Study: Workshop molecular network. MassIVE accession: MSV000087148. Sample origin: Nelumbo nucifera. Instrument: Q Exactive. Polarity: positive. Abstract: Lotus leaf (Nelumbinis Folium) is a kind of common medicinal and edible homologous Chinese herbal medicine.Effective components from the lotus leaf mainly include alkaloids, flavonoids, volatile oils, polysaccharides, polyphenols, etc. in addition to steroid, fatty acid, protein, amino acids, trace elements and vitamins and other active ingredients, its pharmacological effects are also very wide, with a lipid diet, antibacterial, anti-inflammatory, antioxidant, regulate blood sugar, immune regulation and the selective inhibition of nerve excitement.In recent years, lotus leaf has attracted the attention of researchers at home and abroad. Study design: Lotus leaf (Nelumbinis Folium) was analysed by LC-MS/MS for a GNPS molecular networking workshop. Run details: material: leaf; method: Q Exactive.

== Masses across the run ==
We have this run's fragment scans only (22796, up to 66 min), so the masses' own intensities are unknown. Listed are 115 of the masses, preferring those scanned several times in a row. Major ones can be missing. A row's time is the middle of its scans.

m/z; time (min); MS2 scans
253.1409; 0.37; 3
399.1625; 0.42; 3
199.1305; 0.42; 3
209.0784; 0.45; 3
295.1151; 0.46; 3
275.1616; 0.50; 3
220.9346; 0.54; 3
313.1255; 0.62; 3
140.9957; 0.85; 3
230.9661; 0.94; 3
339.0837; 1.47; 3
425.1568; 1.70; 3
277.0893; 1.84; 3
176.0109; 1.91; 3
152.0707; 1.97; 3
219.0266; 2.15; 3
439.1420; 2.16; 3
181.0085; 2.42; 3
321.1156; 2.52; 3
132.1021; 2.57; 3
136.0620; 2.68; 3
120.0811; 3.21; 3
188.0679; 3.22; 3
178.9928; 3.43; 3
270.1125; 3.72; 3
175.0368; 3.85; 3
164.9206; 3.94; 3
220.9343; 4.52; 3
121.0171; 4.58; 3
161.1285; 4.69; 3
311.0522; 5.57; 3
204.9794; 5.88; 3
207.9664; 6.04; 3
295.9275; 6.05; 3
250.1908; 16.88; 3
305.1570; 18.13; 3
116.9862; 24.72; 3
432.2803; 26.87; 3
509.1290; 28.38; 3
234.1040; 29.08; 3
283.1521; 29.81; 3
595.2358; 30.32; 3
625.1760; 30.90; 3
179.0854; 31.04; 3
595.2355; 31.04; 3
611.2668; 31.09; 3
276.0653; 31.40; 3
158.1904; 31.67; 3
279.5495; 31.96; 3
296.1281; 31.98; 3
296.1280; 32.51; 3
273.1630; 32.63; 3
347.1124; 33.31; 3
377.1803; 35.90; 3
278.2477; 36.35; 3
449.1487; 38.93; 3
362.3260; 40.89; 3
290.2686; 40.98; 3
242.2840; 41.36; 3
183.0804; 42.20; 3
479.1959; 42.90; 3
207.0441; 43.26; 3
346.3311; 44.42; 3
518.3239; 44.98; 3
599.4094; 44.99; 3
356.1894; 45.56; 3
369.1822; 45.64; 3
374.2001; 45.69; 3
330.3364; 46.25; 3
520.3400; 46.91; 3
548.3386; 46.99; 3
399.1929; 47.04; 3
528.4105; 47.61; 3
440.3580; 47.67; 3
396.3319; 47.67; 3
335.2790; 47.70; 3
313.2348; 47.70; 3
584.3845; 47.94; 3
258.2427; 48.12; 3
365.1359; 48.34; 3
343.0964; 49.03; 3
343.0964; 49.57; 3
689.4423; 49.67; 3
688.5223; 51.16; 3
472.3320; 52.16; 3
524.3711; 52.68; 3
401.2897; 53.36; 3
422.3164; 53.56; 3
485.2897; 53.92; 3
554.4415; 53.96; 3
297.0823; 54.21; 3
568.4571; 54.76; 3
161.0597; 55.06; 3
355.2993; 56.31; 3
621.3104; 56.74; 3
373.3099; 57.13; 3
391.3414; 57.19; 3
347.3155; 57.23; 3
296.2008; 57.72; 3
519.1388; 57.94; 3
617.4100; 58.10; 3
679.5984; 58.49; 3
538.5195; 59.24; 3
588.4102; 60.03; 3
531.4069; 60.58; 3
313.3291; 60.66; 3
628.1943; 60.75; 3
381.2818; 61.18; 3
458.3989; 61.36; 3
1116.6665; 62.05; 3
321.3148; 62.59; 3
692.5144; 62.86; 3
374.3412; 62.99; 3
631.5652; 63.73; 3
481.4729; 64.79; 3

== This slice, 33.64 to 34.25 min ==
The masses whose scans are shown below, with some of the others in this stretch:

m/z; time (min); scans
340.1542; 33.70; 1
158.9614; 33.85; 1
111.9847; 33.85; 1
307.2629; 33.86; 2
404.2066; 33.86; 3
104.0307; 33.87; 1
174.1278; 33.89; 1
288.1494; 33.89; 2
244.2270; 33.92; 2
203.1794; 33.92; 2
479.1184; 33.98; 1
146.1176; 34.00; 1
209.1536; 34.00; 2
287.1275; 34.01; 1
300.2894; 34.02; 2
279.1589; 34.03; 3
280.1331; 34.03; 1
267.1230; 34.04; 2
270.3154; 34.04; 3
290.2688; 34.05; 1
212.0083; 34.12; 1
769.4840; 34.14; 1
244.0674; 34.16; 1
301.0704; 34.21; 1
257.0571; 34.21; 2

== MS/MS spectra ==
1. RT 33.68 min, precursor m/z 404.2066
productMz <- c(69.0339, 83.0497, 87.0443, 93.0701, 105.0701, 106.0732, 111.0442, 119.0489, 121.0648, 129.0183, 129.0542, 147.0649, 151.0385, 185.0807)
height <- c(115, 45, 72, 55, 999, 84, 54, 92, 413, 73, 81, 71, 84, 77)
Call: Likely formula C22H26O6 ([M+NH4]+, ion C22H30NO6+).
Possible structures for C22H26O6 [M+NH4]+ (probability): Cc1ccc(C2OC3COC(c4ccc(C)cc4)OC3C(C(O)CO)O2)cc1, p=47%; Cc1ccc(C2OCC(C(O)C(O)C3COC(c4ccc(C)cc4)O3)O2)cc1, p=9%; Cc1ccccc1C1OC2COC(c3ccccc3C)OC2C(C(O)CO)O1, p=4%; Cc1ccc(C2OCC(C3OC(c4ccc(C)cc4)OC3C(O)CO)O2)cc1, p=3%; not listed, p=37%
Peak assignments: 69.0339 = C4H5O+; 83.0497 = C5H7O+; 87.0443 = C4H7O2+; 93.0701 = C7H9+; 105.0701 = C8H9+; 111.0442 = C6H7O2+; 119.0489 = C8H7O+; 121.0648 = C8H9O+; 129.0183 = C5H5O4+; 129.0542 = C6H9O3+; 147.0649 = C6H11O4+; 151.0385 = C8H7O3+; 185.0807 = C9H13O4+

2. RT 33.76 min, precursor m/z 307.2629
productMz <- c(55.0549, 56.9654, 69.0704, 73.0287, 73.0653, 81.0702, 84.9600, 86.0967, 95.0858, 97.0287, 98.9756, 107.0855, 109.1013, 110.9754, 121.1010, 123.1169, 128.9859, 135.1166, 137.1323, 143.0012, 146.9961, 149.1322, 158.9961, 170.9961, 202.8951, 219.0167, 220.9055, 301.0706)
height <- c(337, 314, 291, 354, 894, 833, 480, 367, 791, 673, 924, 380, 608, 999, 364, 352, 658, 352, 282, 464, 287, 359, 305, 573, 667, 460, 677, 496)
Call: Small ions: 149.1322 C11H17+, 137.1323 C10H17+, 135.1166 C10H15+, 123.1169 C9H15+, 121.1010 C9H13+, 109.1013 C8H13+, 107.0855 C8H11+, 97.0287 C5H5O2+, 95.0858 C7H11+, 86.0967 C5H12N+, 81.0702 C6H9+, 73.0653 C4H9O+, 73.0287 C3H5O2+, 69.0704 C5H9+. Commonly read as 86.0967 (leucine or isoleucine immonium), though other structures fit.

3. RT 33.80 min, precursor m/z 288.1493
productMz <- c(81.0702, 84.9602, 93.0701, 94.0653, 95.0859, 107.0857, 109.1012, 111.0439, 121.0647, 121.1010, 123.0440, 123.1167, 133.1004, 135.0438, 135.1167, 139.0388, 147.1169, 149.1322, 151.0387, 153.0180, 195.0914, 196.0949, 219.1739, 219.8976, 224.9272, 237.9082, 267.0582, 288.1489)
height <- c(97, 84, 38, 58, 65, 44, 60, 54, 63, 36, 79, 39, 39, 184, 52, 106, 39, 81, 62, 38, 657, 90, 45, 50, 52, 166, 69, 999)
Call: Likely formula C19H17N3 ([M+H]+, ion C19H18N3+).

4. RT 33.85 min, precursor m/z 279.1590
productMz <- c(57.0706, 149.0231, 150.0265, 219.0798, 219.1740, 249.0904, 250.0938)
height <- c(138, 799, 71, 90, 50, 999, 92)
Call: Likely formula C16H22O4 ([M+H]+, ion C16H23O4+). Some main peaks are unassigned, so the spectrum may be mixed.

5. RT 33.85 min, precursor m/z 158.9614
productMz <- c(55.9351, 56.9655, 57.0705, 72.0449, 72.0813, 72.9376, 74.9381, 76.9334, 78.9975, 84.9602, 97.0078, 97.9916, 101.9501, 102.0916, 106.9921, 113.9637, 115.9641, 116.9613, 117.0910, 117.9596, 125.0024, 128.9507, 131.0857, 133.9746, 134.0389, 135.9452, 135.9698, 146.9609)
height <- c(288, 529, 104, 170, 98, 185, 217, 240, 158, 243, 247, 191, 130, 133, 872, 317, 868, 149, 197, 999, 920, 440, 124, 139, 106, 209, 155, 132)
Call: Likely salt cluster ion.

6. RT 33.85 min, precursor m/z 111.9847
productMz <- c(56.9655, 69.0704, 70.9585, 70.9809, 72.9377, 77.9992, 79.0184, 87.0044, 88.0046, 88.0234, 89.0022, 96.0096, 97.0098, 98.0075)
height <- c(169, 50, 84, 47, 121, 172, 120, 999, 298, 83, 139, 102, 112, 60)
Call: Unknown.

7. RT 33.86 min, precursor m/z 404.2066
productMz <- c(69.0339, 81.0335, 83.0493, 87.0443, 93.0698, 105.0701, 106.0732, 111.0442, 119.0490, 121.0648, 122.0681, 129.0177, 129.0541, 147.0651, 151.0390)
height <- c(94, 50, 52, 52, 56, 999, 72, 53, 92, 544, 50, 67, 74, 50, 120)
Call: Likely formula C22H26O6 ([M+NH4]+, ion C22H30NO6+).
Possible structures for C22H26O6 [M+NH4]+ (probability): Cc1ccc(C2OC3COC(c4ccc(C)cc4)OC3C(C(O)CO)O2)cc1, p=47%; Cc1ccc(C2OCC(C(O)C(O)C3COC(c4ccc(C)cc4)O3)O2)cc1, p=9%; Cc1ccccc1C1OC2COC(c3ccccc3C)OC2C(C(O)CO)O1, p=4%; Cc1ccc(C2OCC(C3OC(c4ccc(C)cc4)OC3C(O)CO)O2)cc1, p=3%; not listed, p=37%
Peak assignments: 69.0339 = C4H5O+; 81.0335 = C5H5O+; 83.0493 = C5H7O+; 87.0443 = C4H7O2+; 93.0698 = C7H9+; 105.0701 = C8H9+; 111.0442 = C6H7O2+; 119.0490 = C8H7O+; 121.0648 = C8H9O+; 129.0177 = C5H5O4+; 129.0541 = C6H9O3+; 147.0651 = C6H11O4+; 151.0390 = C8H7O3+

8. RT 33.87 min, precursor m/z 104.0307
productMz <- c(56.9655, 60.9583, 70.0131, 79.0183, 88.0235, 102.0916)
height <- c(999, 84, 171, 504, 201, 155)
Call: Unassigned.

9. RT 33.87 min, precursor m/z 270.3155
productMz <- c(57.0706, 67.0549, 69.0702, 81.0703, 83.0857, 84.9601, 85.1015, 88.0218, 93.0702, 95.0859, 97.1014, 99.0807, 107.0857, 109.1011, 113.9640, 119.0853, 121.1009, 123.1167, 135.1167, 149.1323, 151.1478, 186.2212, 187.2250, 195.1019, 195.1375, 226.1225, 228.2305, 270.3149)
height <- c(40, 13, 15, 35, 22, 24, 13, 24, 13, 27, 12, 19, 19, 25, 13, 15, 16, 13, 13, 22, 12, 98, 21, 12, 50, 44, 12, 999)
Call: Best ion formula, uncertain: C18H40N+.

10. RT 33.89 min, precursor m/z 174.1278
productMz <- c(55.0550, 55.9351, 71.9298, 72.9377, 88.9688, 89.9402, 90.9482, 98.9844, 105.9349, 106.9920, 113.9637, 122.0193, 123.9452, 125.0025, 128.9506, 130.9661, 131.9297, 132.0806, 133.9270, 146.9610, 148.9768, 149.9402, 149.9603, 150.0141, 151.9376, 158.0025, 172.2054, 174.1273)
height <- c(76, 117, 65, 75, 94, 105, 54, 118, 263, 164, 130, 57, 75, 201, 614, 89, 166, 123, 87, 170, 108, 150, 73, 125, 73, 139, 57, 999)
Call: Best ion formula, uncertain: C12H16N+. The call may need more than this one scan. Some main peaks are unassigned, so the spectrum may be mixed.

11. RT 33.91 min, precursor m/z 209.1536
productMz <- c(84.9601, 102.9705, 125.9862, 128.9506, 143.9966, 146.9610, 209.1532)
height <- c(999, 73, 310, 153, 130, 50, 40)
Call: Best ion formula, uncertain: C13H21O2+. The call may need more than this one scan. Some main peaks are unassigned, so the spectrum may be mixed.

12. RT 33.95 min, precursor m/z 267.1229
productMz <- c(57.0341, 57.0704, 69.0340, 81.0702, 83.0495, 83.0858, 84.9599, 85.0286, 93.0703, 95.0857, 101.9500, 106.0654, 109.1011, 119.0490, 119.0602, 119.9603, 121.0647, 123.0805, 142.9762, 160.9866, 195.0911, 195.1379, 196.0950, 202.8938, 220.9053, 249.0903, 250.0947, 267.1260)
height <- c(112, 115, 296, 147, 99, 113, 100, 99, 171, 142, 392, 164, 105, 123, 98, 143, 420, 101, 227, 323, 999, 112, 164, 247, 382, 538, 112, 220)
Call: Losses from the precursor: C6H10O4 to 121.0647. Small ions: 123.0805 C8H11O+, 121.0647 C8H9O+, 119.0602 C7H7N2+, 119.0490 C8H7O+, 109.1011 C8H13+, 106.0654 C7H8N+, 95.0857 C7H11+, 93.0703 C7H9+, 85.0286 C4H5O2+, 83.0858 C6H11+, 83.0495 C5H7O+, 81.0702 C6H9+, 69.0340 C4H5O+, 57.0704 C4H9+.

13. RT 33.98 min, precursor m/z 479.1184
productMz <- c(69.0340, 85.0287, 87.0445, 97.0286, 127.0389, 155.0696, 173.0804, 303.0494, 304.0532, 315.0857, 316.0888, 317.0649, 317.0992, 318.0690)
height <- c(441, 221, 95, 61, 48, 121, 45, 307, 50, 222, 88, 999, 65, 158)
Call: The ion is C22H23O12+.
Peak assignments: 69.0340 = C4H5O+; 85.0287 = C4H5O2+; 87.0445 = C4H7O2+; 97.0286 = C5H5O2+; 127.0389 = C6H7O3+; 155.0696 = C8H11O3+; 173.0804 = C8H13O4+; 303.0494 = C15H11O7+ loss of C7H12O5; 315.0857 = C17H15O6+ loss of C5H8O6

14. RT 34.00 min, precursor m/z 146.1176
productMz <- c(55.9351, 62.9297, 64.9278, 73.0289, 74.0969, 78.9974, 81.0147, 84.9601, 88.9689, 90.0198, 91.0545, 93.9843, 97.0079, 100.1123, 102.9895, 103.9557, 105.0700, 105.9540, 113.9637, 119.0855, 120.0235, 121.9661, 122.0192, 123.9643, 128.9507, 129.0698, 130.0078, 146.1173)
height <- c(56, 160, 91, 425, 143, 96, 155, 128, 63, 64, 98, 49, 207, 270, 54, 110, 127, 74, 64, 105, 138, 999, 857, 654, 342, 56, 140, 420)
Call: Best ion formula, uncertain: C7H16NO2+. Some main peaks are unassigned, so the spectrum may be mixed.

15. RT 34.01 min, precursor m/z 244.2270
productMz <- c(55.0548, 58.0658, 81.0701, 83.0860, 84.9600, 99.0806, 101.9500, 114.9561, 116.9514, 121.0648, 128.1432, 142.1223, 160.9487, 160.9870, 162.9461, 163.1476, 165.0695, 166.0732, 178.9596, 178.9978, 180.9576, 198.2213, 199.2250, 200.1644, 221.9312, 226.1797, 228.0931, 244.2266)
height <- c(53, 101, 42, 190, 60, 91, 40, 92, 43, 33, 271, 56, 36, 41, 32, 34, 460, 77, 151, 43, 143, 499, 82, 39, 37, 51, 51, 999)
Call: Likely formula C14H29NO2 ([M+H]+, ion C14H30NO2+).
Peak assignments: 55.0548 = C4H7+ loss of C10H23NO2; 58.0658 = C3H8N+ loss of C11H22O2; 81.0701 = C6H9+; 83.0860 = C6H11+ loss of C8H19NO2; 99.0806 = C6H11O+ loss of C8H19NO; 128.1432 = C8H18N+ loss of C6H12O2; 142.1223 = C8H16NO+ loss of C6H14O; 163.1476 = C12H19+; 198.2213 = C13H28N+ loss of CH2O2; 200.1644 = C11H22NO2+ loss of C3H8; 244.2266 = precursor

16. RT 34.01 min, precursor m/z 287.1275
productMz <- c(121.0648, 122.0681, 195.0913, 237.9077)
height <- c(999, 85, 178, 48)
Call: Likely formula C17H18O4 ([M+H]+, ion C17H19O4+).
Peak assignments: 121.0648 = C8H9O+ loss of C9H10O3

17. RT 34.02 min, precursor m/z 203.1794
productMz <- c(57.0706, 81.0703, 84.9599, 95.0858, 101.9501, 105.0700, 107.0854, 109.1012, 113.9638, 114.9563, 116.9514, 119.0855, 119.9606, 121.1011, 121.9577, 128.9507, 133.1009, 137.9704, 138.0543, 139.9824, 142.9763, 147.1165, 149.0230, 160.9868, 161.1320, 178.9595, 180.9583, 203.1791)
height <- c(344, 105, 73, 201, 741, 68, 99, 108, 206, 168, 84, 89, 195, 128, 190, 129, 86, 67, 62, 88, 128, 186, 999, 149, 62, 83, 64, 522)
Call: Best ion formula, uncertain: C15H23+. Some main peaks are unassigned, so the spectrum may be mixed.

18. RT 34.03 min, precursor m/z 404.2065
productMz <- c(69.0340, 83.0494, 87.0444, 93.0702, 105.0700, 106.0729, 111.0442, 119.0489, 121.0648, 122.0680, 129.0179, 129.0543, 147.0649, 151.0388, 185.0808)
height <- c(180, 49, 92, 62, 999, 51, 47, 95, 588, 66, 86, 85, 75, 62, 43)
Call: Likely formula C22H26O6 ([M+NH4]+, ion C22H30NO6+).
Possible structures for C22H26O6 [M+NH4]+ (probability): Cc1ccc(C2OC3COC(c4ccc(C)cc4)OC3C(C(O)CO)O2)cc1, p=47%; Cc1ccc(C2OCC(C(O)C(O)C3COC(c4ccc(C)cc4)O3)O2)cc1, p=9%; Cc1ccccc1C1OC2COC(c3ccccc3C)OC2C(C(O)CO)O1, p=4%; Cc1ccc(C2OCC(C3OC(c4ccc(C)cc4)OC3C(O)CO)O2)cc1, p=3%; not listed, p=37%
Peak assignments: 69.0340 = C4H5O+; 83.0494 = C5H7O+; 87.0444 = C4H7O2+; 93.0702 = C7H9+; 105.0700 = C8H9+; 111.0442 = C6H7O2+; 119.0489 = C8H7O+; 121.0648 = C8H9O+; 129.0179 = C5H5O4+; 129.0543 = C6H9O3+; 147.0649 = C6H11O4+; 151.0388 = C8H7O3+; 185.0808 = C9H13O4+

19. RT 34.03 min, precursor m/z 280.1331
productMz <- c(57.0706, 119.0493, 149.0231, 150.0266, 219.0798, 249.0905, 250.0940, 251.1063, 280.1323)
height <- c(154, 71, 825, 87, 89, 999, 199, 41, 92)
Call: The ion is C18H18NO2+.
Peak assignments: 57.0706 = C4H9+; 119.0493 = C8H7O+ loss of C10H11NO; 219.0798 = C16H11O+ loss of C2H7NO; 249.0905 = C17H13O2+ loss of CH5N; 251.1063 = C17H15O2+ loss of CH3N; 280.1323 = precursor

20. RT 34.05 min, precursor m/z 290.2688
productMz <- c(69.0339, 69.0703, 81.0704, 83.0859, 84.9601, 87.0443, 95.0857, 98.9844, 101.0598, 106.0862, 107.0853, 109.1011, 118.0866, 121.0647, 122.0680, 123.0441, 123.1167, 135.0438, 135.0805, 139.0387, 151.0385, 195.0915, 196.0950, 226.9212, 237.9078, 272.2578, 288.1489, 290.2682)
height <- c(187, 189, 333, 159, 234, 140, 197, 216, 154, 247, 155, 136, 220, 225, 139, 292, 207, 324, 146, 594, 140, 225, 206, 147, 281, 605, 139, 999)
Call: Best ion formula, uncertain: C16H36NO3+.

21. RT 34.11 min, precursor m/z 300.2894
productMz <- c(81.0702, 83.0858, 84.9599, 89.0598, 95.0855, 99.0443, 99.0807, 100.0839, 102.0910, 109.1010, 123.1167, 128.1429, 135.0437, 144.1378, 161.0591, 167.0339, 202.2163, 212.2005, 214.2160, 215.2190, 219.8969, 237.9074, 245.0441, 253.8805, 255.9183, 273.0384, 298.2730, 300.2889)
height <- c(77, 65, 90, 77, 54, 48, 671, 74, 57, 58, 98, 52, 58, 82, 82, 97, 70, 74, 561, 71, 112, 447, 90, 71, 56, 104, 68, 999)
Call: Best ion formula, uncertain: C18H38NO2+.
Peak assignments: 81.0702 = C6H9+; 83.0858 = C6H11+; 95.0855 = C7H11+; 99.0443 = C5H7O2+; 99.0807 = C6H11O+; 102.0910 = C5H12NO+ loss of C13H26O; 109.1010 = C8H13+; 123.1167 = C9H15+; 128.1429 = C8H18N+ loss of C10H20O2; 144.1378 = C8H18NO+ loss of C10H20O; 202.2163 = C12H28NO+ loss of C6H10O; 212.2005 = C13H26NO+ loss of C5H12O; 214.2160 = C13H28NO+ loss of C5H10O; 300.2889 = precursor

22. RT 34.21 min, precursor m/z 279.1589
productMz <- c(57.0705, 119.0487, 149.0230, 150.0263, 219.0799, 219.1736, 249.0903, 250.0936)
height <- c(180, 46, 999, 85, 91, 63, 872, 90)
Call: Likely formula C16H22O4 ([M+H]+, ion C16H23O4+). Class: Benzene and substituted derivatives.
Peak assignments: 57.0705 = C4H9+; 119.0487 = C8H7O+ loss of C8H16O3; 149.0230 = C8H5O3+ loss of C8H18O

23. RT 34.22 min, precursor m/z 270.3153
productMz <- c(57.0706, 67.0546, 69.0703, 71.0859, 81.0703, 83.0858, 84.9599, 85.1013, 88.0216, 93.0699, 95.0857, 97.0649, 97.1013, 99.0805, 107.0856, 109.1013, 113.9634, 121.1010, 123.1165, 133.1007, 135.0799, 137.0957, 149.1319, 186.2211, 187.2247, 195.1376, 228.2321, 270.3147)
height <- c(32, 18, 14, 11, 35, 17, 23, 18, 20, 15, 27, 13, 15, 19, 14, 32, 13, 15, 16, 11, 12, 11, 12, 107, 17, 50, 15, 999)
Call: Best ion formula, uncertain: C18H40N+.

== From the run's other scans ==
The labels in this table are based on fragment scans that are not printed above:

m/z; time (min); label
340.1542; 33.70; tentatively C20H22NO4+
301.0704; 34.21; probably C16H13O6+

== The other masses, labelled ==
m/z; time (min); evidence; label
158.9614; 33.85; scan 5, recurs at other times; probably a salt cluster ion (perhaps background, or a peak's tail)
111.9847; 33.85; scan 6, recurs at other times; unknown (perhaps background, or a peak's tail)
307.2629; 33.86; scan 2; unknown
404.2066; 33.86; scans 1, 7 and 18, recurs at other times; probably C22H26O6 [M+NH4]+ (perhaps background, or a peak's tail)
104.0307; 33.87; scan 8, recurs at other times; unknown (perhaps background, or a peak's tail)
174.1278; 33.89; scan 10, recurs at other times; tentatively C12H16N+ (the spectrum may be mixed) (perhaps background, or a peak's tail)
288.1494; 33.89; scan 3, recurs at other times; probably C19H17N3 [M+H]+ (perhaps background, or a peak's tail)
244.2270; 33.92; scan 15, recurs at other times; probably C14H29NO2 [M+H]+ (perhaps background, or a peak's tail)
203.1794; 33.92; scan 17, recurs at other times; tentatively C15H23+ (the spectrum may be mixed) (perhaps background, or a peak's tail)
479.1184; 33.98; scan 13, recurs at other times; C22H23O12+ (perhaps background, or a peak's tail)
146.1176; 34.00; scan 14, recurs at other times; tentatively C7H16NO2+ (the spectrum may be mixed) (perhaps background, or a peak's tail)
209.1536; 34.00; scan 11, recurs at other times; tentatively C13H21O2+ (the spectrum may be mixed) (perhaps background, or a peak's tail)
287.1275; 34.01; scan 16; probably C17H18O4 [M+H]+
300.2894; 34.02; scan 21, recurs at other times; tentatively C18H38NO2+ (perhaps background, or a peak's tail)
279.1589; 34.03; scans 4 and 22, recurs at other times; probably C16H22O4 [M+H]+ (the spectrum may be mixed) (perhaps background, or a peak's tail)
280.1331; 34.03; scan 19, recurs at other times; C18H18NO2+ (perhaps background, or a peak's tail)
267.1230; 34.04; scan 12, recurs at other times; unknown (perhaps background, or a peak's tail)
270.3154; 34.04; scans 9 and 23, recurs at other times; tentatively C18H40N+ (perhaps background, or a peak's tail)
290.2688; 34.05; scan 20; tentatively C16H36NO3+
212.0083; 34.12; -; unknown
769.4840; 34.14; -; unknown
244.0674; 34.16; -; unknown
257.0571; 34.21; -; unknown